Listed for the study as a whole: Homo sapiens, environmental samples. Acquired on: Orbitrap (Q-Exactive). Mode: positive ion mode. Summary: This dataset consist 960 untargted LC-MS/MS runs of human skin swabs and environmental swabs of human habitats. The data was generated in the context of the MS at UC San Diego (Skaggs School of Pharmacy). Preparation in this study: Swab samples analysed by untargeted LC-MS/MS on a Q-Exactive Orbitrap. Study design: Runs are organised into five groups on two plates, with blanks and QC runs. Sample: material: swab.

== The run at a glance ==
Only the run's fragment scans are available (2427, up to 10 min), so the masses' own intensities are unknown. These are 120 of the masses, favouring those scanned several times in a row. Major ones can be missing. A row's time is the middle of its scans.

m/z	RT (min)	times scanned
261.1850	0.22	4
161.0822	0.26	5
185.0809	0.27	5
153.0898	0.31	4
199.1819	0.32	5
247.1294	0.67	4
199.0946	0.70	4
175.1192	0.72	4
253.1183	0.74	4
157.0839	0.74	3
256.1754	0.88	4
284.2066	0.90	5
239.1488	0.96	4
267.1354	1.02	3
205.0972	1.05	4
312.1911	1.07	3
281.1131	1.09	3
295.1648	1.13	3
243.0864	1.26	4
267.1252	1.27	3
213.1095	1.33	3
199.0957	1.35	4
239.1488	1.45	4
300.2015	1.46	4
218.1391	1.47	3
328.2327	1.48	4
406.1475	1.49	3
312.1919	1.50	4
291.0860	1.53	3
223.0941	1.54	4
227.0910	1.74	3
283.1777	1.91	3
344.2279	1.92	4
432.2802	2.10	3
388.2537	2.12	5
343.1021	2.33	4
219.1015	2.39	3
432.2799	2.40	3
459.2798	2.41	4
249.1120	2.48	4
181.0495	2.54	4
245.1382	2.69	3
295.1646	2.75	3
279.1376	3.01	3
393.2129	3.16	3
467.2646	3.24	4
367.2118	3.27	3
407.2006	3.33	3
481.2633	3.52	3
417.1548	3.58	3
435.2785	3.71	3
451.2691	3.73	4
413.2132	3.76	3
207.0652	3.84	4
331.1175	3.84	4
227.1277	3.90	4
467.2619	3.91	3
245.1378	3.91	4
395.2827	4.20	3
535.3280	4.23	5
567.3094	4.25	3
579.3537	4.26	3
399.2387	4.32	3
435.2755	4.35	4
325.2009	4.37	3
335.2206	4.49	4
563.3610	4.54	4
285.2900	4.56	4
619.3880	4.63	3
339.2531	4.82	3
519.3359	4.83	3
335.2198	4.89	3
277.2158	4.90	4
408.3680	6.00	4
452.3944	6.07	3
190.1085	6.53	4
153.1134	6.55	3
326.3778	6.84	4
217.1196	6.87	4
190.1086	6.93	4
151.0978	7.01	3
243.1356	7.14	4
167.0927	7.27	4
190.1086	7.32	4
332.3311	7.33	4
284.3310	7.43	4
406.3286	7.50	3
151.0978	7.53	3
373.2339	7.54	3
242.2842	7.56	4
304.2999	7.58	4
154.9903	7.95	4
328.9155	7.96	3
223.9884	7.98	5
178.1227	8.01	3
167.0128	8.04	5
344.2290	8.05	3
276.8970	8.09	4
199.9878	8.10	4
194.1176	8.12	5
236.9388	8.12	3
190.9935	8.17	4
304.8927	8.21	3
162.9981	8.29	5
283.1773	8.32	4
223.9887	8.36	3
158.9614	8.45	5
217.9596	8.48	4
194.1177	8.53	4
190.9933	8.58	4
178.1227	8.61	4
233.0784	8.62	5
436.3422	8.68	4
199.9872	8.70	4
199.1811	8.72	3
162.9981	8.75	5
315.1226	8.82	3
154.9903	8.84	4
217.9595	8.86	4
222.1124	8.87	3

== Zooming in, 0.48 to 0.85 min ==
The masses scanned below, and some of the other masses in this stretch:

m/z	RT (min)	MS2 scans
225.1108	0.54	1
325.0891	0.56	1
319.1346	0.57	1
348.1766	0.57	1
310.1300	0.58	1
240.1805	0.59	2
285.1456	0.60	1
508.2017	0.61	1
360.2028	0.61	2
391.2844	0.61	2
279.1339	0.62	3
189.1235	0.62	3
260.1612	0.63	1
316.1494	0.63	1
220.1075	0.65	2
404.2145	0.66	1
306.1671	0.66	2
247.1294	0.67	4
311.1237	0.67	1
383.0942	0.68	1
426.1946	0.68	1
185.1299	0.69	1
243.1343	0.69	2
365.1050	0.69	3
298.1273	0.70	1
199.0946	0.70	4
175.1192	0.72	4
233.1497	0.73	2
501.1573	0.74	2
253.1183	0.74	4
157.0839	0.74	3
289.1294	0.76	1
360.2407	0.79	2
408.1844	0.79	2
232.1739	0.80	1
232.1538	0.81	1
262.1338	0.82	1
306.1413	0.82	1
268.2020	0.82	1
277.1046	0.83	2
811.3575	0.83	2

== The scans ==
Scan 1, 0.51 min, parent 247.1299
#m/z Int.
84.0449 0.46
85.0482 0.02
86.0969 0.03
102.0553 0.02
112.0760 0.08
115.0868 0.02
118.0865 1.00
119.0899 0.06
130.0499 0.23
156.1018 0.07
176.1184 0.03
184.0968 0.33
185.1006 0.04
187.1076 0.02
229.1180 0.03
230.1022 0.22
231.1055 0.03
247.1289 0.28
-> [M+H]+ of C10H18N2O5, probably gamma-glutamylvaline, CC(C)C(NC(=O)CCC(N)C(=O)O)C(=O)O.
Peak formulas, by exact mass: 84.0449 = C4H6NO+; 112.0760 = C6H10NO+; 118.0865 = C5H12NO2+ (piece *NC(C(=O)O)C(C)C); 130.0499 = C5H8NO3+ (piece *C(=O)CCC(N)C(=O)O); 156.1018 = C8H14NO2+; 184.0968 = C9H14NO3+; 230.1022 = C10H16NO5+; 247.1289 = precursor
Structure candidates for C10H18N2O5 [M+H]+, most likely first: gamma-glutamylvaline, CC(C)C(NC(=O)CCC(N)C(=O)O)C(=O)O, p=0.71; 2-amino-5-[[(1S)-1-carboxybutyl]amino]-5-oxopentanoic acid, CCCC(NC(=O)CCC(N)C(=O)O)C(=O)O, p=0.08; something else, p=0.21

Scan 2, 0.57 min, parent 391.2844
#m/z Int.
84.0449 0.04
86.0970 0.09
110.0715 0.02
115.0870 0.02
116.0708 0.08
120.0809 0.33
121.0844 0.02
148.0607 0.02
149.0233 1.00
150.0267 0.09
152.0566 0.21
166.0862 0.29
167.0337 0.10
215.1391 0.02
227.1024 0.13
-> Small ions: 120.0809 C8H10N+, 116.0708 C5H10NO2+, 86.0970 C5H12N+. Possible markers: 120.0809 (phenylalanine immonium). Formula: undetermined. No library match.

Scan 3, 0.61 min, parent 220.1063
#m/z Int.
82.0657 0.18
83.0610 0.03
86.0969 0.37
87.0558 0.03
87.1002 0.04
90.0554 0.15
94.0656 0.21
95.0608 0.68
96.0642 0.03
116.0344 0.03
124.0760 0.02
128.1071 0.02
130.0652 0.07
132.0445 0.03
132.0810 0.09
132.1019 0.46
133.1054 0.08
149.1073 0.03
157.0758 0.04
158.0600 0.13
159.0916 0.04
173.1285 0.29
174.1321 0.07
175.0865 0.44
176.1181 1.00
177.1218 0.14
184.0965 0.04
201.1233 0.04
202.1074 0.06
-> Best ion formula, uncertain: C11H14N3O2+. This spectrum alone may not be enough to confirm it.
Peak formulas, by exact mass: 82.0657 = C5H8N+; 90.0554 = C3H8NO2+; 94.0656 = C6H8N+; 95.0608 = C5H7N2+; 130.0652 = C9H8N+; 132.0810 = C9H10N+; 158.0600 = C10H8NO+; 175.0865 = C10H11N2O+; 176.1181 = C10H14N3+

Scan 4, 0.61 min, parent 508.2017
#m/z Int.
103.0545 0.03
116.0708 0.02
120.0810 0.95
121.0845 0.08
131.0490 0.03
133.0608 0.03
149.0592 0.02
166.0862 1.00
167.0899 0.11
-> Best ion formula, uncertain: C21H34NO13+. This ion alone may not settle the call.
Peak formulas, by exact mass: 120.0810 = C8H10N+; 166.0862 = C9H12NO2+

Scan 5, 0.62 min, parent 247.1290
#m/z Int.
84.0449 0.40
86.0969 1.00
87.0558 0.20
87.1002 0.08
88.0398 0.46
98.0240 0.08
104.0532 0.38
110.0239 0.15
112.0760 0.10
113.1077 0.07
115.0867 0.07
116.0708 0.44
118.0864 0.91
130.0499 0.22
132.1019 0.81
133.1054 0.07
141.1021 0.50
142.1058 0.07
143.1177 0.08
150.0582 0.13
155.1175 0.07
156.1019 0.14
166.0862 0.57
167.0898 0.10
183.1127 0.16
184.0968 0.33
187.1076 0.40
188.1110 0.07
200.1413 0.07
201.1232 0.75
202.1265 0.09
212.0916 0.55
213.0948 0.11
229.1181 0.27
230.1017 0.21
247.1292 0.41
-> Ion C10H19N2O5+, likely [M+H]+ of C10H18N2O5; structure open.
Peak formulas, by exact mass: 84.0449 = C4H6NO+; 86.0969 = C5H12N+; 87.0558 = C3H7N2O+; 88.0398 = C3H6NO2+; 98.0240 = C4H4NO2+; 110.0239 = C5H4NO2+; 112.0760 = C6H10NO+; 113.1077 = C6H13N2+; 115.0867 = C5H11N2O+; 116.0708 = C5H10NO2+; 118.0864 = C5H12NO2+; 130.0499 = C5H8NO3+; 132.1019 = C6H14NO2+; 141.1021 = C7H13N2O+; 143.1177 = C7H15N2O+; 155.1175 = C8H15N2O+; 156.1019 = C8H14NO2+; 166.0862 = C9H12NO2+; 183.1127 = C9H15N2O2+; 184.0968 = C9H14NO3+; 187.1076 = C8H15N2O3+; 201.1232 = C9H17N2O3+; 212.0916 = C10H14NO4+; 229.1181 = C10H17N2O4+; 230.1017 = C10H16NO5+; 247.1292 = precursor

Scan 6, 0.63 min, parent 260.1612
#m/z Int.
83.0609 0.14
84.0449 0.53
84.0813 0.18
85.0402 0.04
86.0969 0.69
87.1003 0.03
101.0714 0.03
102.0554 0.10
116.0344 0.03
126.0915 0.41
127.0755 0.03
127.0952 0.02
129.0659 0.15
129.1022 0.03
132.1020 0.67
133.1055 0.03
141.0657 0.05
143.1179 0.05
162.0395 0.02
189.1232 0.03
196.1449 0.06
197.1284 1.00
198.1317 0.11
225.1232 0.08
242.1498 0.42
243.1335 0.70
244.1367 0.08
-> Tentatively Gln-Leu, CC(C)CC(NC(=O)C(N)CCC(N)=O)C(=O)O or a related isomer (C11H21N3O4, [M+H]+).
Peak formulas, by exact mass: 83.0609 = C4H7N2+; 84.0449 = C4H6NO+; 84.0813 = C5H10N+; 85.0402 = C3H5N2O+; 86.0969 = C5H12N+; 102.0554 = C4H8NO2+; 126.0915 = C7H12NO+; 129.0659 = C5H9N2O2+; 132.1020 = C6H14NO2+; 141.0657 = C6H9N2O2+; 143.1179 = C7H15N2O+; 196.1449 = C10H18N3O+; 197.1284 = C10H17N2O2+; 225.1232 = C11H17N2O3+; 242.1498 = C11H20N3O3+; 243.1335 = C11H19N2O4+

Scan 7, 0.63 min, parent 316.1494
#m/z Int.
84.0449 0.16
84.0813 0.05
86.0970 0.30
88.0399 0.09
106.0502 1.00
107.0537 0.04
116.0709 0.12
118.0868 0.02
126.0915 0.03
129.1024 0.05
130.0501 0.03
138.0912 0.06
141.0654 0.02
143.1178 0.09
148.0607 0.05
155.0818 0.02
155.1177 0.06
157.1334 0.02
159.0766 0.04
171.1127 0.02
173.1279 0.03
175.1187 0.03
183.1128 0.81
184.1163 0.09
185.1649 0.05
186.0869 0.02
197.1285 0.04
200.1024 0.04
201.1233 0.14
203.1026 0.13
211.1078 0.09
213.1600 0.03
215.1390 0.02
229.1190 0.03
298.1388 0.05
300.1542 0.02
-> The ion is C13H22N3O6+.
Peak formulas, by exact mass: 84.0449 = C4H6NO+; 84.0813 = C5H10N+; 86.0970 = C5H12N+; 88.0399 = C3H6NO2+; 106.0502 = C3H8NO3+; 116.0709 = C5H10NO2+; 129.1024 = C6H13N2O+; 138.0912 = C8H12NO+; 143.1178 = C7H15N2O+; 148.0607 = C5H10NO4+; 155.1177 = C8H15N2O+; 183.1128 = C9H15N2O2+; 185.1649 = C10H21N2O+; 197.1285 = C10H17N2O2+; 200.1024 = C8H14N3O3+; 201.1233 = C9H17N2O3+; 203.1026 = C8H15N2O4+; 211.1078 = C10H15N2O3+; 298.1388 = C13H20N3O5+

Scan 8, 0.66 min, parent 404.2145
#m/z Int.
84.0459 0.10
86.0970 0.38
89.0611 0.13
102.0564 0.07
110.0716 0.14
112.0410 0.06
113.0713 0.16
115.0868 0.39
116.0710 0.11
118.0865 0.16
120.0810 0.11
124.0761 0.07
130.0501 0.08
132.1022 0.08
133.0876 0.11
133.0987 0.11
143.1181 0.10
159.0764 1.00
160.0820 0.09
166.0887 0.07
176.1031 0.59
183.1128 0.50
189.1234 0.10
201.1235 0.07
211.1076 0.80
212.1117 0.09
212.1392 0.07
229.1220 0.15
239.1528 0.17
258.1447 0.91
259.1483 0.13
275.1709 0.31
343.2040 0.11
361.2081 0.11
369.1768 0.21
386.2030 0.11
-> Tentatively CC(C)C(NC(=O)C(N)CCC(=O)O)C(=O)NC(CCCNC(N)=O)C(=O)O or a related isomer (C16H29N5O7, [M+H]+).
Peak formulas, by exact mass: 86.0970 = C5H12N+; 110.0716 = C5H8N3+; 113.0713 = C5H9N2O+; 115.0868 = C5H11N2O+; 116.0710 = C5H10NO2+; 118.0865 = C5H12NO2+; 120.0810 = C8H10N+; 124.0761 = C7H10NO+; 130.0501 = C5H8NO3+; 132.1022 = C6H14NO2+; 143.1181 = C7H15N2O+; 159.0764 = C6H11N2O3+; 176.1031 = C6H14N3O3+; 183.1128 = C9H15N2O2+; 189.1234 = C8H17N2O3+; 201.1235 = C9H17N2O3+; 211.1076 = C10H15N2O3+; 212.1392 = C10H18N3O2+; 239.1528 = C13H21NO3+•; 258.1447 = C11H20N3O4+; 275.1709 = C11H23N4O4+; 361.2081 = C15H29N4O6+; 369.1768 = C16H25N4O6+; 386.2030 = C16H28N5O6+

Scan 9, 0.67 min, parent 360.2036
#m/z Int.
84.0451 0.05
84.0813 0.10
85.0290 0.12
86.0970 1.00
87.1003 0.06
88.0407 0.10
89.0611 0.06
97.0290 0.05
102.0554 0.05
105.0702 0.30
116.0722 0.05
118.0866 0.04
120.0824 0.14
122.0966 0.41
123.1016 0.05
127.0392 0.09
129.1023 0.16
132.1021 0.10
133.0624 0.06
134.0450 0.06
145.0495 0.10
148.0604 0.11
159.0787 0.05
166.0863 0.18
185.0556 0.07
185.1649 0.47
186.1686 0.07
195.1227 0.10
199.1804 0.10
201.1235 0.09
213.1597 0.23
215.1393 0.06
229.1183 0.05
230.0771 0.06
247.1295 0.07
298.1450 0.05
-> Small ions: 127.0392 C6H7O3+, 122.0966 C8H12N+, 105.0702 C8H9+, 102.0554 C4H8NO2+, 86.0970 C5H12N+, 85.0290 C4H5O2+, 84.0813 C5H10N+, 84.0451 C4H6NO+. Possible markers: 86.0970 (leucine or isoleucine immonium). Formula candidates: C16H31N3O4P+ 0.12. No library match.

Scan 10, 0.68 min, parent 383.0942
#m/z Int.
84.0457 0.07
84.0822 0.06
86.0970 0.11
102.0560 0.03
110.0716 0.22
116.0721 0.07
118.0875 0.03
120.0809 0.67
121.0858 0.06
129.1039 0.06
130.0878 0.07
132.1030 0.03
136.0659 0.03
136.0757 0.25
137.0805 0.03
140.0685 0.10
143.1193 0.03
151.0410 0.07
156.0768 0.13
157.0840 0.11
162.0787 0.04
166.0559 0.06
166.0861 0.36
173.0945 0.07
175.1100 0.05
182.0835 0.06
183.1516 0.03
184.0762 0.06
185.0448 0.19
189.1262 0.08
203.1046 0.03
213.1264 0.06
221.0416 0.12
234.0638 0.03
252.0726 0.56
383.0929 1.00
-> Mass differences fit C6H10O5 to 221.0416. Small ions: 156.0768 C6H10N3O2+, 120.0809 C8H10N+, 86.0970 C5H12N+. Possible markers: 120.0809 (phenylalanine immonium). Formula: undetermined. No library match.

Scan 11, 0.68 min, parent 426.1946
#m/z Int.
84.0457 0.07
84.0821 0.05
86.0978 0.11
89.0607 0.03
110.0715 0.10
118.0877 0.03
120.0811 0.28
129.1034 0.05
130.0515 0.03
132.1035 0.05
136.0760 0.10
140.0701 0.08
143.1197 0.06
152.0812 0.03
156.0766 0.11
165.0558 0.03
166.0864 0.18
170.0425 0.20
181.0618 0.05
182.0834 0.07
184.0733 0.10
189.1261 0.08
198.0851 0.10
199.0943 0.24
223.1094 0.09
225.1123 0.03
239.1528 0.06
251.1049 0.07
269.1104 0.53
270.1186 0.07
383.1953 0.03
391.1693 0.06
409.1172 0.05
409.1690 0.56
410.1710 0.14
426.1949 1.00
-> Elutes with scan 8, and together they fit one molecule, C16H29N5O7, as [M+H]+ there and [M+Na]+ here. Tentatively CC(C)C(NC(=O)C(N)CCC(=O)O)C(=O)NC(CCCNC(N)=O)C(=O)O or a related isomer (C16H29N5O7, [M+Na]+). This ion alone may not settle the call.
Peak formulas, by exact mass: 89.0607 = C4H9O2+; 110.0715 = C5H8N3+; 120.0811 = C8H10N+; 129.1034 = C6H13N2O+; 136.0760 = C8H10NO+; 140.0701 = C7H10NO2+; 156.0766 = C6H10N3O2+; 166.0864 = C9H12NO2+; 170.0425 = C5H9NNaO4+; 182.0834 = C12H10N2+•; 198.0851 = C6H13N3NaO3+; 199.0943 = C8H16NaO4+; 239.1528 = C14H20N2Na+; 409.1690 = C16H26N4NaO7+; 426.1949 = precursor

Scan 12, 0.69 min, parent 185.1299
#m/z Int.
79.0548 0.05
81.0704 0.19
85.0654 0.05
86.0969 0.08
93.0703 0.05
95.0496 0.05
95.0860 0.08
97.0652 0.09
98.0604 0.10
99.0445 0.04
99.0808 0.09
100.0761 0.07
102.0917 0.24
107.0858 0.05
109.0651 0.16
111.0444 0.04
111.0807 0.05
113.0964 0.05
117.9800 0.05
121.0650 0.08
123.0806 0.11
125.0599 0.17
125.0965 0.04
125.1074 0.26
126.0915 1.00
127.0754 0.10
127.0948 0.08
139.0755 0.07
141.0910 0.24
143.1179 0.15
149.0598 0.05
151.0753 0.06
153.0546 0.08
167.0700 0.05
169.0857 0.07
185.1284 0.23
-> Ion C9H17N2O2+, likely [M+H]+ of C9H16N2O2; structure open.
Peak formulas, by exact mass: 79.0548 = C6H7+; 81.0704 = C6H9+; 85.0654 = C5H9O+; 86.0969 = C5H12N+; 93.0703 = C7H9+; 95.0496 = C6H7O+; 95.0860 = C7H11+; 97.0652 = C6H9O+; 98.0604 = C5H8NO+; 99.0445 = C5H7O2+; 99.0808 = C6H11O+; 100.0761 = C5H10NO+; 102.0917 = C5H12NO+; 107.0858 = C8H11+; 109.0651 = C7H9O+; 111.0444 = C6H7O2+; 111.0807 = C7H11O+; 113.0964 = C7H13O+; 121.0650 = C8H9O+; 123.0806 = C8H11O+; 125.0599 = C7H9O2+; 125.0965 = C8H13O+; 125.1074 = C7H13N2+; 126.0915 = C7H12NO+; 127.0754 = C7H11O2+; 139.0755 = C8H11O2+; 141.0910 = C8H13O2+; 143.1179 = C7H15N2O+; 185.1284 = precursor
Structure candidates for C9H16N2O2 [M+H]+, most likely first: N-[3-(2-oxopyrrolidin-1-yl)propyl]acetamide, CC(=O)NCCCN1CCCC1=O, p=0.10; something else, p=0.90

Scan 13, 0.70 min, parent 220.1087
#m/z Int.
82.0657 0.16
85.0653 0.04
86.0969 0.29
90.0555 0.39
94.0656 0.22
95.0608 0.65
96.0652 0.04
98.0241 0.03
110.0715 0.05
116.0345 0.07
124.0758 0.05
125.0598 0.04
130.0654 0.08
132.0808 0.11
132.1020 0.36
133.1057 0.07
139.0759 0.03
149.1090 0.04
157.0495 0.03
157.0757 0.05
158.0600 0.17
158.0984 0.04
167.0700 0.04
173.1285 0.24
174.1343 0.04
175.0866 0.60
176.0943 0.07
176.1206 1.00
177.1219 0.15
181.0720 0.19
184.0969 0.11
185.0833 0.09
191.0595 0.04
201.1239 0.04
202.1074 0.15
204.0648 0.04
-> Ion C11H14N3O2+, likely [M+H]+ of C11H13N3O2; structure open.

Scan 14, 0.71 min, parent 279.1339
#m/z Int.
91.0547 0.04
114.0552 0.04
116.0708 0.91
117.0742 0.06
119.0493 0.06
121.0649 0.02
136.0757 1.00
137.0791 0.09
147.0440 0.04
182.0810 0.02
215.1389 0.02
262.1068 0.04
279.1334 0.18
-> tyrosyl-proline, C14H18N2O4, [M+H]+, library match (level 2). SMILES NC(Cc1ccc(O)cc1)C(=O)N1CCCC1C(=O)O.
Peak formulas, by exact mass: 91.0547 = C7H7+ benzyl/tropylium; 114.0552 = C5H8NO2+ (piece *N1CCCC1C(=O)O); 116.0708 = C5H10NO2+ (piece *N1CCCC1C(=O)O); 119.0493 = C8H7O+; 121.0649 = C8H9O+; 136.0757 = C8H10NO+ tyrosine immonium; 147.0440 = C9H7O2+; 262.1068 = C14H16NO4+; 279.1334 = precursor

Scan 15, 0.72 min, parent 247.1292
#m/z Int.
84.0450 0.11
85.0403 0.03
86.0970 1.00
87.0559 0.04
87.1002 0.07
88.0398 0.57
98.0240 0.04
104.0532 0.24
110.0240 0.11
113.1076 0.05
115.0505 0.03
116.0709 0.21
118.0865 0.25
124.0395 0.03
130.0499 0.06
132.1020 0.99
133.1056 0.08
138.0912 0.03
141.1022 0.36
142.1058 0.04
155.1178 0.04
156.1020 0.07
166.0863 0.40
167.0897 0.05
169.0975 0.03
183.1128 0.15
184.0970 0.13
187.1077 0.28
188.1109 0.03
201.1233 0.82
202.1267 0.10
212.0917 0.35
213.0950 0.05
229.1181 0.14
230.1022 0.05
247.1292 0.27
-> Ion C10H19N2O5+, likely [M+H]+ of C10H18N2O5; structure open.
Peak formulas, by exact mass: 84.0450 = C4H6NO+; 86.0970 = C5H12N+; 87.0559 = C3H7N2O+; 88.0398 = C3H6NO2+; 110.0240 = C5H4NO2+; 113.1076 = C6H13N2+; 116.0709 = C5H10NO2+; 118.0865 = C5H12NO2+; 130.0499 = C5H8NO3+; 132.1020 = C6H14NO2+; 141.1022 = C7H13N2O+; 155.1178 = C8H15N2O+; 156.1020 = C8H14NO2+; 166.0863 = C9H12NO2+; 183.1128 = C9H15N2O2+; 184.0970 = C9H14NO3+; 187.1077 = C8H15N2O3+; 201.1233 = C9H17N2O3+; 212.0917 = C10H14NO4+; 229.1181 = C10H17N2O4+; 230.1022 = C10H16NO5+; 247.1292 = precursor

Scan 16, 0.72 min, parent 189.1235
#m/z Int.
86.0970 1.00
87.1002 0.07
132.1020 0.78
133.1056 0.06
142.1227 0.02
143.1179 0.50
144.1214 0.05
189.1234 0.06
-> The ion is C8H17N2O3+. Likely class: Carboxylic acids and derivatives.
Peak formulas, by exact mass: 86.0970 = C5H12N+; 132.1020 = C6H14NO2+; 143.1179 = C7H15N2O+; 189.1234 = precursor

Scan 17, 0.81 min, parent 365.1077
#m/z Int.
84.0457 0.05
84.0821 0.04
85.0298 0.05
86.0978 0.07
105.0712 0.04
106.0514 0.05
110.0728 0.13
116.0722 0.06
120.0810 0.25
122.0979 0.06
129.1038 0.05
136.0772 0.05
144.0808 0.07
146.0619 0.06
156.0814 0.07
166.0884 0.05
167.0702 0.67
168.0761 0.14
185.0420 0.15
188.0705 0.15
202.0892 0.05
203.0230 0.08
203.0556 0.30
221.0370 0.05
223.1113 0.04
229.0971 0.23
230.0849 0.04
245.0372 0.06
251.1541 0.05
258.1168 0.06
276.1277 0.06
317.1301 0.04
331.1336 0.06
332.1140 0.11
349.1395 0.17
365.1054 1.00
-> Mass differences fit C6H10O5 to 203.0556. Small ions: 156.0814 C11H10N+, 144.0808 C10H10N+, 120.0810 C8H10N+. Possible markers: 120.0810 (phenylalanine immonium). Formula: undetermined. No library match.

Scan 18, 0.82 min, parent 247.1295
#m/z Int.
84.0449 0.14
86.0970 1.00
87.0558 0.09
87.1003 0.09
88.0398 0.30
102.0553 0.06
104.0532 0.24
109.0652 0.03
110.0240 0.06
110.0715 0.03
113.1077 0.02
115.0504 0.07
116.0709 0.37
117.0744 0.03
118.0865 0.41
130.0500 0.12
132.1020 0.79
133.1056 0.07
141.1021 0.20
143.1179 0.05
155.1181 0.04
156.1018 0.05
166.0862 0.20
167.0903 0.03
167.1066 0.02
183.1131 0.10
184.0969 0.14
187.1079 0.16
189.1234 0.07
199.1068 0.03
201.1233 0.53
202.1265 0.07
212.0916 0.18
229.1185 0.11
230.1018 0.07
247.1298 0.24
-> Ion C10H19N2O5+, likely [M+H]+ of C10H18N2O5; structure open. Likely class: Carboxylic acids and derivatives.
Peak formulas, by exact mass: 84.0449 = C4H6NO+; 86.0970 = C5H12N+; 87.0558 = C3H7N2O+; 88.0398 = C3H6NO2+; 102.0553 = C4H8NO2+; 110.0240 = C5H4NO2+; 115.0504 = C4H7N2O2+; 116.0709 = C5H10NO2+; 118.0865 = C5H12NO2+; 130.0500 = C5H8NO3+; 132.1020 = C6H14NO2+; 141.1021 = C7H13N2O+; 143.1179 = C7H15N2O+; 155.1181 = C8H15N2O+; 156.1018 = C8H14NO2+; 166.0862 = C9H12NO2+; 183.1131 = C9H15N2O2+; 184.0969 = C9H14NO3+; 187.1079 = C8H15N2O3+; 189.1234 = C8H17N2O3+; 201.1233 = C9H17N2O3+; 212.0916 = C10H14NO4+; 229.1185 = C10H17N2O4+; 230.1018 = C10H16NO5+; 247.1298 = precursor

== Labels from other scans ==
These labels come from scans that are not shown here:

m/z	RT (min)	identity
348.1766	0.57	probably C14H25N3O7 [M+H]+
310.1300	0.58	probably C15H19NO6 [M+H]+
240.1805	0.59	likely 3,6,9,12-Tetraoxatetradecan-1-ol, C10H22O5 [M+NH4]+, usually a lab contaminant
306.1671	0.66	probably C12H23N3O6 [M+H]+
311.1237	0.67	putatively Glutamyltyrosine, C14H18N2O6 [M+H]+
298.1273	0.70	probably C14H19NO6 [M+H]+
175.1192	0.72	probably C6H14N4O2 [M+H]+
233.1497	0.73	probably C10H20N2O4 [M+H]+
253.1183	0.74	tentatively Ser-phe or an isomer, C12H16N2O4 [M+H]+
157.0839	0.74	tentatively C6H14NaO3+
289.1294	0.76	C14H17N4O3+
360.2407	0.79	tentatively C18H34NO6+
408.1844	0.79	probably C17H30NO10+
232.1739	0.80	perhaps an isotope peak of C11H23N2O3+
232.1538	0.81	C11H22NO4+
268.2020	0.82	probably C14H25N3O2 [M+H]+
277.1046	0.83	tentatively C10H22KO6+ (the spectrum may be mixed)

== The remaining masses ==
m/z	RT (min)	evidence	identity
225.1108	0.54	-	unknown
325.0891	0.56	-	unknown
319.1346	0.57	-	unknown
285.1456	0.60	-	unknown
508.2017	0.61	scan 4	tentatively C21H34NO13+
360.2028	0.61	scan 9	unknown
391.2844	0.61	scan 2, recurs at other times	unknown (perhaps background, or a peak's tail)
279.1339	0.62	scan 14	putatively tyrosyl-proline, C14H18N2O4 [M+H]+
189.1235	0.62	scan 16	C8H17N2O3+
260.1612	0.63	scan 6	tentatively Gln-Leu or an isomer, C11H21N3O4 [M+H]+
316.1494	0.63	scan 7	C13H22N3O6+
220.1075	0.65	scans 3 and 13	probably C11H13N3O2 [M+H]+
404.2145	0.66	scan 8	tentatively CC(C)C(NC(=O)C(N)CCC(=O)O)C(=O)NC(CCCNC(N)=O)C(=O)O or an isomer, C16H29N5O7 [M+H]+
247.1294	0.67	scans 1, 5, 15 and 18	likely gamma-glutamylvaline, C10H18N2O5 [M+H]+
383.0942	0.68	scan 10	unknown
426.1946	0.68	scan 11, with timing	probably [M+Na]+ of the molecule that gives 404.2145 (C16H29N5O7)
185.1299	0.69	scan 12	probably C9H16N2O2 [M+H]+
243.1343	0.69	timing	probably [M+H-NH3]+ of the molecule that gives 260.1612 (tentatively Gln-Leu or an isomer)
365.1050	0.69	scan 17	unknown
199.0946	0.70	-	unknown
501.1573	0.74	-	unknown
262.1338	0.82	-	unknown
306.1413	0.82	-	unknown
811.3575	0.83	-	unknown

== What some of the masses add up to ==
- At 0.63 min, 2 masses probably come from one molecule, tentatively Gln-Leu or an isomer (C11H21N3O4): 260.1612 [M+H]+ and 243.1343 [M+H-NH3]+.
- At 0.66 min, 2 masses probably come from one molecule, tentatively CC(C)C(NC(=O)C(N)CCC(=O)O)C(=O)NC(CCCNC(N)=O)C(=O)O or an isomer (C16H29N5O7): 404.2145 [M+H]+ and 426.1946 [M+Na]+.